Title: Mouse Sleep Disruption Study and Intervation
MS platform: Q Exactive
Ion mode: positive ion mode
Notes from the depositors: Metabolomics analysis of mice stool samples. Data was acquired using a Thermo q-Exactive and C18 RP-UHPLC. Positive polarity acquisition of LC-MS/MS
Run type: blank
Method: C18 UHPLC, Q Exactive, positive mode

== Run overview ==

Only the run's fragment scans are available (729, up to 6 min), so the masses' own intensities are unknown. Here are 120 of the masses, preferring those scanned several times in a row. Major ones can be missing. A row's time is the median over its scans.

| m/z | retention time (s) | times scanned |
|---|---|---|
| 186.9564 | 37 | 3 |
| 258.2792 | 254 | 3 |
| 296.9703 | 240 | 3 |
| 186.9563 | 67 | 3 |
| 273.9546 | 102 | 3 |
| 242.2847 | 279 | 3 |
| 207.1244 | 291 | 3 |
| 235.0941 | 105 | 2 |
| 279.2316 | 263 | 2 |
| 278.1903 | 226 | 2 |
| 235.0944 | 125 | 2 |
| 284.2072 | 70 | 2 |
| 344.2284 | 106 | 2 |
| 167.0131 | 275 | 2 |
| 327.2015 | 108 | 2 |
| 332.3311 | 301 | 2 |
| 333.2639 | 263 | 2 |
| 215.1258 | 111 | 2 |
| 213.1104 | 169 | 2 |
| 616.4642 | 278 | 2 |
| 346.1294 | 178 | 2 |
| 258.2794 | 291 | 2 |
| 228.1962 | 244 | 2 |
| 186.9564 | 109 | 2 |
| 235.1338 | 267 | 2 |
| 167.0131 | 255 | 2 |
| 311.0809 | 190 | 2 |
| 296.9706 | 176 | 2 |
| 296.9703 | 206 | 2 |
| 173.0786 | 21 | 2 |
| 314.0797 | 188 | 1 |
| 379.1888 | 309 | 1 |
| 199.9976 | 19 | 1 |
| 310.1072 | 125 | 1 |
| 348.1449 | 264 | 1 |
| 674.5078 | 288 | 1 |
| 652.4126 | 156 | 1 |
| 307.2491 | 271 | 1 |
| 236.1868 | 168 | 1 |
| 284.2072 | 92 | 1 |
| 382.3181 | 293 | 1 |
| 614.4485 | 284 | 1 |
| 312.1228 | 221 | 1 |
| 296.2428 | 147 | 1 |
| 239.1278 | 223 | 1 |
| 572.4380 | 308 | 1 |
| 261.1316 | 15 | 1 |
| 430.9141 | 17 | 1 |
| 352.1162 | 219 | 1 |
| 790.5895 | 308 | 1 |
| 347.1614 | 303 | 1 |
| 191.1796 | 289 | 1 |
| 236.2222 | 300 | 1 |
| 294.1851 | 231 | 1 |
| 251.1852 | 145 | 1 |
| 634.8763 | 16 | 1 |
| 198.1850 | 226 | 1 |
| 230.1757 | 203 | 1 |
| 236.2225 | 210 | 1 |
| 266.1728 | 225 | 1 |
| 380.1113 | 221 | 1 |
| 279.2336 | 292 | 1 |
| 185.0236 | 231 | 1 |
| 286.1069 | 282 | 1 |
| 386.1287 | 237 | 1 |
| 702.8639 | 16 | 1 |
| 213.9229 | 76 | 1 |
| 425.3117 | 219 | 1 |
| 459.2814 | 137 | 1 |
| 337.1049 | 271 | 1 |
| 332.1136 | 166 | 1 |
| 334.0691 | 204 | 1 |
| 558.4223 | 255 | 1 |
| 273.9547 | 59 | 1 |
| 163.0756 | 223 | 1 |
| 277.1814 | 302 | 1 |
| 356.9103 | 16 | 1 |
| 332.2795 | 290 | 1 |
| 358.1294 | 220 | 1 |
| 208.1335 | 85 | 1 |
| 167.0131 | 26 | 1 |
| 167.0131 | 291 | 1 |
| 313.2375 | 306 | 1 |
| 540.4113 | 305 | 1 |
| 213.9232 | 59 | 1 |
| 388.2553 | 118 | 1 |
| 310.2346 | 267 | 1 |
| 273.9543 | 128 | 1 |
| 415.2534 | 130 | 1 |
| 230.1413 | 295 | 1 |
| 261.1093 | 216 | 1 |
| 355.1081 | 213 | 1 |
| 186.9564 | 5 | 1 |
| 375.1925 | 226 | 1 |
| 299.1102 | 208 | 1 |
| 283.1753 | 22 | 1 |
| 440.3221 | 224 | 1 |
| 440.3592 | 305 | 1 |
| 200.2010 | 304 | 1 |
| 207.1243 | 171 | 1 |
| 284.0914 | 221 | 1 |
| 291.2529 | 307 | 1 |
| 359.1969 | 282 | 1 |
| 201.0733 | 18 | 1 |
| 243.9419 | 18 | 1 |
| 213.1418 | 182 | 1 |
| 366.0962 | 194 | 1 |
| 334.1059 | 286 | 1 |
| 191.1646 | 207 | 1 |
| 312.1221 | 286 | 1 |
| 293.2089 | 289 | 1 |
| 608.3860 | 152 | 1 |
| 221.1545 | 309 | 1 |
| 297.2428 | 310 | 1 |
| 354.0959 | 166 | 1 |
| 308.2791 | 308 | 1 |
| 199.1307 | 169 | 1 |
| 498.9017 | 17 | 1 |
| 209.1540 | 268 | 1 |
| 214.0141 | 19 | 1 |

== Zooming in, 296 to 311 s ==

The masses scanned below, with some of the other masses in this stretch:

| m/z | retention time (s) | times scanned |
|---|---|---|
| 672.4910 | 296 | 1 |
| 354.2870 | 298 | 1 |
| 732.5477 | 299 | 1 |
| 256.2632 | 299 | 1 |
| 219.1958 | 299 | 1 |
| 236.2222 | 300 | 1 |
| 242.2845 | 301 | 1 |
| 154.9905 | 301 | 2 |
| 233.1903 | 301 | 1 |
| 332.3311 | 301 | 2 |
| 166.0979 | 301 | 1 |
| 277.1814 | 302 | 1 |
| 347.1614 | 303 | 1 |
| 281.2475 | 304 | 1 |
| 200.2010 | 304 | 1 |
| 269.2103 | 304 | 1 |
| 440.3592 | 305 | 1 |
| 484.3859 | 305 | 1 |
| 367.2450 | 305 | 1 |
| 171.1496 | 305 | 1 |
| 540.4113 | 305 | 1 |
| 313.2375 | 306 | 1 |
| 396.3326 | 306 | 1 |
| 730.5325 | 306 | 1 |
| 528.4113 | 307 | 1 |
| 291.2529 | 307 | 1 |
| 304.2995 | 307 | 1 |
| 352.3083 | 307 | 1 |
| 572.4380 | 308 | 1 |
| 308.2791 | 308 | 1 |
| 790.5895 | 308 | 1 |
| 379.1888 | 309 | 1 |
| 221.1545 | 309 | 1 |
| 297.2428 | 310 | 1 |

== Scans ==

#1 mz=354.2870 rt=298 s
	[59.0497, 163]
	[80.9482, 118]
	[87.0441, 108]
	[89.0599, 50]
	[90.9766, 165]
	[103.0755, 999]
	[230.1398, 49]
Ion C17H40NO6+, likely [M+NH4]+ of C17H36O6; structure open. (p = 0.83). Class: Organooxygen compounds.
Ranked candidates for C17H36O6 [M+NH4]+:
  CCCCCCOCCOCCOCCOCCOCCOC, p=0.15
  not listed, p=0.85
Annotated peaks:
  103.0755 = C5H11O2+
  89.0599 = C4H9O2+
  87.0441 = C4H7O2+
  59.0497 = C3H7O+

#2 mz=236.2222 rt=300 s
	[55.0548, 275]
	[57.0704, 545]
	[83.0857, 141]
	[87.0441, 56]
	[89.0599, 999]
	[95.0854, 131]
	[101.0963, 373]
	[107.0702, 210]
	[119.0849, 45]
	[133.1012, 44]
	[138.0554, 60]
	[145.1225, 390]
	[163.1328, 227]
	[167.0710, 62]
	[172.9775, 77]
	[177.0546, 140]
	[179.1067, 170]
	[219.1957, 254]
[M+NH4]+ of C12H26O3, probably 1-[2-(2-butoxyethoxy)ethoxy]butane, CCCCOCCOCCOCCCC. (p = 0.75). Class: Organooxygen compounds.
Ranked candidates for C12H26O3 [M+NH4]+:
  1-[2-(2-butoxyethoxy)ethoxy]butane, CCCCOCCOCCOCCCC, p=0.75
  not listed, p=0.25
Annotated peaks:
  219.1957 = C12H27O3+ (loss of NH3)
  163.1328 = C8H19O3+ (loss of C4H11N)
  107.0702 = C4H11O3+ (loss of C8H19N)
  101.0963 = C6H13O+
  95.0854 = C7H11+
  87.0441 = C4H7O2+
  83.0857 = C6H11+
  57.0704 = C4H9+
  55.0548 = C4H7+

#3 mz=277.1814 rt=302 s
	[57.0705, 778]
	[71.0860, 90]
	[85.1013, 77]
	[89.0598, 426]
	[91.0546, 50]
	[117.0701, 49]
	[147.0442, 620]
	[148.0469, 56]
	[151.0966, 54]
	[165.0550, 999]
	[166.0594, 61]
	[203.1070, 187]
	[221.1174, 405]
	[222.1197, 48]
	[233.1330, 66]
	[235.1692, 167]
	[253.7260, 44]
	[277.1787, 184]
Tentatively 3,5-Di-tert-butyl-4-hydroxycinnamic acid, (E)-, CC(C)(C)c1cc(C=CC(=O)O)cc(C(C)(C)C)c1O or a related isomer (C17H24O3, [M+H]+). (p = 0.52). Class: Cinnamic acids and derivatives.
Ranked candidates for C17H24O3 [M+H]+:
  3,5-Di-tert-butyl-4-hydroxycinnamic acid, (E)-, CC(C)(C)c1cc(C=CC(=O)O)cc(C(C)(C)C)c1O, p=0.49
  6,8-ditert-butyl-2-hydroxy-2,3-dihydrochromen-4-one, CC(C)(C)c1cc2c(c(C(C)(C)C)c1)OC(O)CC2=O, p=0.04
  not listed, p=0.47
Annotated peaks:
  277.1787 = precursor
  235.1692 = C15H23O2+ (loss of C2H2O)
  221.1174 = C13H17O3+ (loss of C4H8)
  203.1070 = C13H15O2+ (loss of C4H10O)
  165.0550 = C9H9O3+ (loss of C8H16)
  147.0442 = C9H7O2+ (loss of C8H18O)
  117.0701 = C9H9+ (loss of C8H16O3)
  91.0546 = C7H7+ (loss of C10H18O3)
  85.1013 = C6H13+ (loss of C11H12O3)
  71.0860 = C5H11+
  57.0705 = C4H9+

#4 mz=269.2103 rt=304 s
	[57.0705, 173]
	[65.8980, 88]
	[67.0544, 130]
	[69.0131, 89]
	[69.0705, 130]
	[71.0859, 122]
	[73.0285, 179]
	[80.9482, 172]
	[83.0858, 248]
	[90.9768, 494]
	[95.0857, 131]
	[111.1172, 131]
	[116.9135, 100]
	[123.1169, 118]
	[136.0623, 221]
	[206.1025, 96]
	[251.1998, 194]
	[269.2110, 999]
Ion formula probably C16H29O3+. (p = 0.79).
Annotated peaks:
  269.2110 = precursor
  251.1998 = C16H27O2+ (loss of H2O)
  123.1169 = C9H15+ (loss of C7H14O3)
  111.1172 = C8H15+ (loss of C8H14O3)
  95.0857 = C7H11+ (loss of C9H18O3)
  83.0858 = C6H11+ (loss of C10H18O3)
  73.0285 = C3H5O2+ (loss of C13H24O)
  71.0859 = C5H11+ (loss of C11H18O3)
  69.0705 = C5H9+
  67.0544 = C5H7+
  57.0705 = C4H9+

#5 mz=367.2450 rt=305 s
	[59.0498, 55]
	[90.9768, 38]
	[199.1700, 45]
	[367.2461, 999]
Ion formula probably C19H36NaO5+. Another ion of the same compound would help confirm this. (p = 0.55).
Annotated peaks:
  367.2461 = precursor
  199.1700 = C12H23O2+ (loss of C7H13NaO3)
  59.0498 = C3H7O+

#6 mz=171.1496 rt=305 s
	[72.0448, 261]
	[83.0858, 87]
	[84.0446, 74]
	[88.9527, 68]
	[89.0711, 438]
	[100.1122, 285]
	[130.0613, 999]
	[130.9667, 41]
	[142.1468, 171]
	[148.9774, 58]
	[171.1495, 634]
Ion C9H19N2O+, likely [M+H]+ of C9H18N2O; structure open. (p = 0.92).
Annotated peaks:
  171.1495 = precursor
  100.1122 = C6H14N+ (loss of C3H5NO)
  89.0711 = C3H9N2O+ (loss of C6H10)
  84.0446 = C4H6NO+ (loss of C5H13N)
  83.0858 = C6H11+ (loss of C3H8N2O)
  72.0448 = C3H6NO+ (loss of C6H13N)

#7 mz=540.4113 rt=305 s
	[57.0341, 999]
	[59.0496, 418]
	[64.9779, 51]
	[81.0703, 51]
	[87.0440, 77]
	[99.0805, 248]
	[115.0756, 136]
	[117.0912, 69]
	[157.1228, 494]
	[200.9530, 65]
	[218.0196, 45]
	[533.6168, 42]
Ion C27H58NO9+, likely [M+NH4]+ of C27H54O9; structure open. (p = 0.87). Class: Organooxygen compounds.
Ranked candidates for C27H54O9 [M+NH4]+:
  C=CCOCC(C)OCC(C)OCC(C)OCC(C)OCC(C)OCC(C)OCC(C)OCC(C)O (in silico), p=0.19
  C=CCOC(C)COC(C)COC(C)COC(C)COC(C)COC(C)COC(C)COC(C)CO (in silico), p=0.03
  not listed, p=0.78
Annotated peaks:
  157.1228 = C9H17O2+
  117.0912 = C6H13O2+
  115.0756 = C6H11O2+
  99.0805 = C6H11O+
  87.0440 = C4H7O2+
  81.0703 = C6H9+
  59.0496 = C3H7O+
  57.0341 = C3H5O+

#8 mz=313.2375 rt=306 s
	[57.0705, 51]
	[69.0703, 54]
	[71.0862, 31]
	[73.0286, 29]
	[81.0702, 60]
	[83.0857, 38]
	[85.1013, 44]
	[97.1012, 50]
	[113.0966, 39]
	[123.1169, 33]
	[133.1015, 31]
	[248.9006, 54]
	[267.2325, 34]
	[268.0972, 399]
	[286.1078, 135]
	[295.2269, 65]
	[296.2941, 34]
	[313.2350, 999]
Precursor loses H2O to 295.2269. Fragments with one fitting formula: 123.1169 C9H15+, 97.1012 C7H13+, 85.1013 C6H13+, 83.0857 C6H11+, 81.0702 C6H9+, 73.0286 C3H5O2+, 71.0862 C5H11+, 69.0703 C5H9+, 57.0705 C4H9+.

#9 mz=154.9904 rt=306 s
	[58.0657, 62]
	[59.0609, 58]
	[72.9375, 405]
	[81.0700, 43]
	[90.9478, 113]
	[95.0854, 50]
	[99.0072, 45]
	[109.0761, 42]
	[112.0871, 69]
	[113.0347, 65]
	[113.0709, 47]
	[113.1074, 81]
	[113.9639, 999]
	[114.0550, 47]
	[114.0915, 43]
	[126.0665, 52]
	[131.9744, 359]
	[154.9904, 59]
Reads as inorganic or metal-containing ion. (p = 0.80)

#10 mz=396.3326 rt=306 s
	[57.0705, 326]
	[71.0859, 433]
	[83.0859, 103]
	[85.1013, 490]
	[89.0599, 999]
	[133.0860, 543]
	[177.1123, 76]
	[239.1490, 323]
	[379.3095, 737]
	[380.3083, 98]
Tentatively 2-[2-[2-[2-(2-decoxyethoxy)ethoxy]ethoxy]ethoxy]ethanol, CCCCCCCCCCOCCOCCOCCOCCOCCO or a related isomer (C20H42O6, [M+NH4]+). (p = 0.53). Class: Organooxygen compounds.
Ranked candidates for C20H42O6 [M+NH4]+:
  2-[2-[2-[2-(2-decoxyethoxy)ethoxy]ethoxy]ethoxy]ethanol, CCCCCCCCCCOCCOCCOCCOCCOCCO, p=0.48
  CCCCC(C)CCCCOCCOCCOCCOCCOCCO, p=0.06
  CCCCCCC(C)CCOCCOCCOCCOCCOCCO, p=0.05
  CC(C)CCCCCCCOCCOCCOCCOCCOCCO, p=0.04
  CCCCCC(C)CCCOCCOCCOCCOCCOCCO, p=0.04
  not listed, p=0.33
Annotated peaks:
  239.1490 = C10H23O6+ (loss of C10H23N)
  177.1123 = C8H17O4+
  133.0860 = C6H13O3+
  89.0599 = C4H9O2+
  85.1013 = C6H13+
  83.0859 = C6H11+
  71.0859 = C5H11+
  57.0705 = C4H9+

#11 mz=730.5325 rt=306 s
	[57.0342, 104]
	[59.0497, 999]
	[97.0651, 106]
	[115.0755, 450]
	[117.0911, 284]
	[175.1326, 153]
Ion formula probably C36H76NO13+. (p = 0.67).
Ranked candidates for C36H72O13 [M+NH4]+:
  CC(O)COC(C)COC(C)COC(C)COC(C)COC(C)COC(C)COC(C)COC(C)COC(C)COC(C)COCC1CO1 (in silico), p=0.12
  not listed, p=0.88
Annotated peaks:
  175.1326 = C9H19O3+
  117.0911 = C6H13O2+
  115.0755 = C6H11O2+
  97.0651 = C6H9O+
  59.0497 = C3H7O+
  57.0342 = C3H5O+

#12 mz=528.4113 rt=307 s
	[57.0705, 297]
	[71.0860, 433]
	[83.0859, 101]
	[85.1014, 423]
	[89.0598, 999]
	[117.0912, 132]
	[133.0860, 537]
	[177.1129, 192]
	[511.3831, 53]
Tentatively CCCCCCCCCCOCCOCCOCCOCCOCCOCCOCCOCCO or a related isomer (C26H54O9, [M+NH4]+). (p = 0.53). Class: Organooxygen compounds.
Ranked candidates for C26H54O9 [M+NH4]+:
  CCCCCCCCCCOCCOCCOCCOCCOCCOCCOCCOCCO, p=0.47
  not listed, p=0.53
Annotated peaks:
  511.3831 = C26H55O9+ (loss of NH3)
  177.1129 = C8H17O4+
  133.0860 = C6H13O3+
  117.0912 = C6H13O2+
  89.0598 = C4H9O2+
  85.1014 = C6H13+
  83.0859 = C6H11+
  71.0860 = C5H11+
  57.0705 = C4H9+

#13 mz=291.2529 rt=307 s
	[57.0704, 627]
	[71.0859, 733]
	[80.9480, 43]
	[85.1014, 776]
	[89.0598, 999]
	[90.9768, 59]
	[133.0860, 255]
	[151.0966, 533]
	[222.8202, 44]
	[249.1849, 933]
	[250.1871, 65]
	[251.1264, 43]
Tentatively 2-[2-(2-decoxyethoxy)ethoxy]ethanol, CCCCCCCCCCOCCOCCOCCO or a related isomer (C16H34O4, [M+H]+). (p = 0.64). Class: Organooxygen compounds.
Annotated peaks:
  151.0966 = C6H15O4+ (loss of C10H20)
  85.1014 = C6H13+
  71.0859 = C5H11+
  57.0704 = C4H9+

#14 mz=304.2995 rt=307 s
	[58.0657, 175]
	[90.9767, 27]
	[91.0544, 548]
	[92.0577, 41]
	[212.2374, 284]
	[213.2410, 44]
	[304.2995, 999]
Likely Benzododecinium, CCCCCCCCCCCC[N+](C)(C)Cc1ccccc1 or a close isomer (C21H38N, [M]+). (p = 0.83). Class: Benzene and substituted derivatives.
Annotated peaks:
  304.2995 = precursor
  212.2374 = C14H30N+ (loss of C7H8)
  91.0544 = C7H7+
  58.0657 = C3H8N+

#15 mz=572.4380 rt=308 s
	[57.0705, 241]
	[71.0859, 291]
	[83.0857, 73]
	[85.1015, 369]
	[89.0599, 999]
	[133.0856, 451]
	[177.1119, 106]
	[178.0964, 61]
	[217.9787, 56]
Tentatively CCCCCCCCCCOCCOCCOCCOCCOCCOCCOCCOCCOCCO or a related isomer (C28H58O10, [M+NH4]+). (p = 0.53). Class: Organooxygen compounds.
Ranked candidates for C28H58O10 [M+NH4]+:
  CCCCCCCCCCOCCOCCOCCOCCOCCOCCOCCOCCOCCO, p=0.39
  CC(C)CCCCCCCOCCOCCOCCOCCOCCOCCOCCOCCOCCO, p=0.04
  not listed, p=0.57
Annotated peaks:
  177.1119 = C8H17O4+
  133.0856 = C6H13O3+
  89.0599 = C4H9O2+
  85.1015 = C6H13+
  83.0857 = C6H11+
  71.0859 = C5H11+
  57.0705 = C4H9+

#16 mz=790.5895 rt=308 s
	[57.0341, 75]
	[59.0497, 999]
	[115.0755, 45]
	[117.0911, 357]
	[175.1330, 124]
[M+NH4]+ of C39H80O14, probably CC(O)COC(C)COC(C)COC(C)COC(C)COC(C)COC(C)COC(C)COC(C)COC(C)COC(C)COC(C)COC(C)CO. (p = 0.77). Class: Organooxygen compounds.
Ranked candidates for C39H80O14 [M+NH4]+:
  CC(O)COC(C)COC(C)COC(C)COC(C)COC(C)COC(C)COC(C)COC(C)COC(C)COC(C)COC(C)COC(C)CO, p=0.77
  not listed, p=0.23
Annotated peaks:
  175.1330 = C9H19O3+
  117.0911 = C6H13O2+
  115.0755 = C6H11O2+
  59.0497 = C3H7O+
  57.0341 = C3H5O+

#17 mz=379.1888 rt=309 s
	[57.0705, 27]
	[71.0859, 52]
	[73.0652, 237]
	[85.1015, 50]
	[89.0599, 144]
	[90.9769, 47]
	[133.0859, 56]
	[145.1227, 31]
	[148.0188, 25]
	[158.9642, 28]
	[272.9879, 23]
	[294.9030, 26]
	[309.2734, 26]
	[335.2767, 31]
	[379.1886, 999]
Fragments with one fitting formula: 89.0599 C4H9O2+, 85.1015 C6H13+, 71.0859 C5H11+, 57.0705 C4H9+.

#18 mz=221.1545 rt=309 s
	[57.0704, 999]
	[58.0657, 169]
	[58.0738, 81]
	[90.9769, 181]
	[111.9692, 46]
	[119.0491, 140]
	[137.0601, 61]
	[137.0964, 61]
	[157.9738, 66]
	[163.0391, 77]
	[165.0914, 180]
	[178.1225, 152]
[M+H]+ of C14H20O2, probably 2,6-Di-tert-butyl-1,4-benzoquinone, CC(C)(C)C1=CC(=O)C=C(C(C)(C)C)C1=O. (p = 0.82).
Ranked candidates for C14H20O2 [M+H]+:
  2,6-Di-tert-butyl-1,4-benzoquinone, CC(C)(C)C1=CC(=O)C=C(C(C)(C)C)C1=O, p=0.82
  CC(C)(C)C1=CC(=O)C(C(C)(C)C)=CC1=O, p=0.07
  not listed, p=0.11
Annotated peaks:
  165.0914 = C10H13O2+ (loss of C4H8)
  137.0964 = C9H13O+ (loss of C5H8O)
  137.0601 = C8H9O2+ (loss of C6H12)
  119.0491 = C8H7O+ (loss of C6H14O)
  57.0704 = C4H9+ (loss of C10H12O2)

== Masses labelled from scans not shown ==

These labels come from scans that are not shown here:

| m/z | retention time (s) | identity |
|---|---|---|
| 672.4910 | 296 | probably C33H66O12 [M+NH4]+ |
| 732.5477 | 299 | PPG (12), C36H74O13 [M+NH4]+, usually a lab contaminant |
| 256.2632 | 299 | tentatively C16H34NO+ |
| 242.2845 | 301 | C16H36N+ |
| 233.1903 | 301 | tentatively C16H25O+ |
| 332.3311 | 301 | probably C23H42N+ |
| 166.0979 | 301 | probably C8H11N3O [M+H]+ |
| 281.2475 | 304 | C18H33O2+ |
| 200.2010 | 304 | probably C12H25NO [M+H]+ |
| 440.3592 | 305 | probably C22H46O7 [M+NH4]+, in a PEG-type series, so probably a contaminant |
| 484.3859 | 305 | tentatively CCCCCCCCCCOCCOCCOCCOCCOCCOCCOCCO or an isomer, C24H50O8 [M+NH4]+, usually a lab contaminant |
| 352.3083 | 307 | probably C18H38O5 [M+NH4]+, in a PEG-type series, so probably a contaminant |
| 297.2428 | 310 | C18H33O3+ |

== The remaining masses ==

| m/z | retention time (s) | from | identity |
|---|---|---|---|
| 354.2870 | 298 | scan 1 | probably C17H36O6 [M+NH4]+ |
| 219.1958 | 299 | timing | probably [M+H]+ of the molecule that gives 236.2222 (likely 1-[2-(2-butoxyethoxy)ethoxy]butane), usually a lab contaminant |
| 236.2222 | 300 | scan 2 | likely 1-[2-(2-butoxyethoxy)ethoxy]butane, C12H26O3 [M+NH4]+, usually a lab contaminant |
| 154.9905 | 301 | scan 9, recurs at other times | probably an inorganic or metal-containing ion (perhaps background, or a peak's tail) |
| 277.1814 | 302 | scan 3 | tentatively 3,5-Di-tert-butyl-4-hydroxycinnamic acid, (E)- or an isomer, C17H24O3 [M+H]+, usually a lab contaminant |
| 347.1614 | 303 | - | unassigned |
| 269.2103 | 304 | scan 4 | tentatively C16H29O3+ |
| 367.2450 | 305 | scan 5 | tentatively C19H36NaO5+ |
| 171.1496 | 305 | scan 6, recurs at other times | probably C9H18N2O [M+H]+ (perhaps background, or a peak's tail) |
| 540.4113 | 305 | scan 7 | probably C27H54O9 [M+NH4]+ |
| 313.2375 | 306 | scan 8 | unassigned |
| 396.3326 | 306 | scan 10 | tentatively 2-[2-[2-[2-(2-decoxyethoxy)ethoxy]ethoxy]ethoxy]ethanol or an isomer, C20H42O6 [M+NH4]+, usually a lab contaminant |
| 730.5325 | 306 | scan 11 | tentatively C36H76NO13+ |
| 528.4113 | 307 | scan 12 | tentatively CCCCCCCCCCOCCOCCOCCOCCOCCOCCOCCOCCO or an isomer, C26H54O9 [M+NH4]+, usually a lab contaminant |
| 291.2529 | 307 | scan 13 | tentatively 2-[2-(2-decoxyethoxy)ethoxy]ethanol or an isomer, C16H34O4 [M+H]+, usually a lab contaminant |
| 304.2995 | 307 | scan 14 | likely Benzododecinium or an isomer, C21H38N [M]+, usually a lab contaminant |
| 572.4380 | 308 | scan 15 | tentatively CCCCCCCCCCOCCOCCOCCOCCOCCOCCOCCOCCOCCO or an isomer, C28H58O10 [M+NH4]+, usually a lab contaminant |
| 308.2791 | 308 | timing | probably [M+NH4]+ of the molecule that gives 291.2529 (tentatively 2-[2-(2-decoxyethoxy)ethoxy]ethanol or an isomer), usually a lab contaminant |
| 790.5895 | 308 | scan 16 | likely CC(O)COC(C)COC(C)COC(C)COC(C)COC(C)COC(C)COC(C)COC(C)COC(C)COC(C)COC(C)COC(C)CO, C39H80O14 [M+NH4]+, usually a lab contaminant |
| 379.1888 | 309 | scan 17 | unassigned |
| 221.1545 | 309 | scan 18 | likely 2,6-Di-tert-butyl-1,4-benzoquinone, C14H20O2 [M+H]+, usually a lab contaminant |

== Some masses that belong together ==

- At 300 s, 2 masses probably come from one molecule, likely 1-[2-(2-butoxyethoxy)ethoxy]butane (C12H26O3), usually a lab contaminant: 236.2222 [M+NH4]+ and 219.1958 [M+H]+.
- At 307 s, 2 masses probably come from one molecule, tentatively 2-[2-(2-decoxyethoxy)ethoxy]ethanol or an isomer (C16H34O4), usually a lab contaminant: 291.2529 [M+H]+ and 308.2791 [M+NH4]+.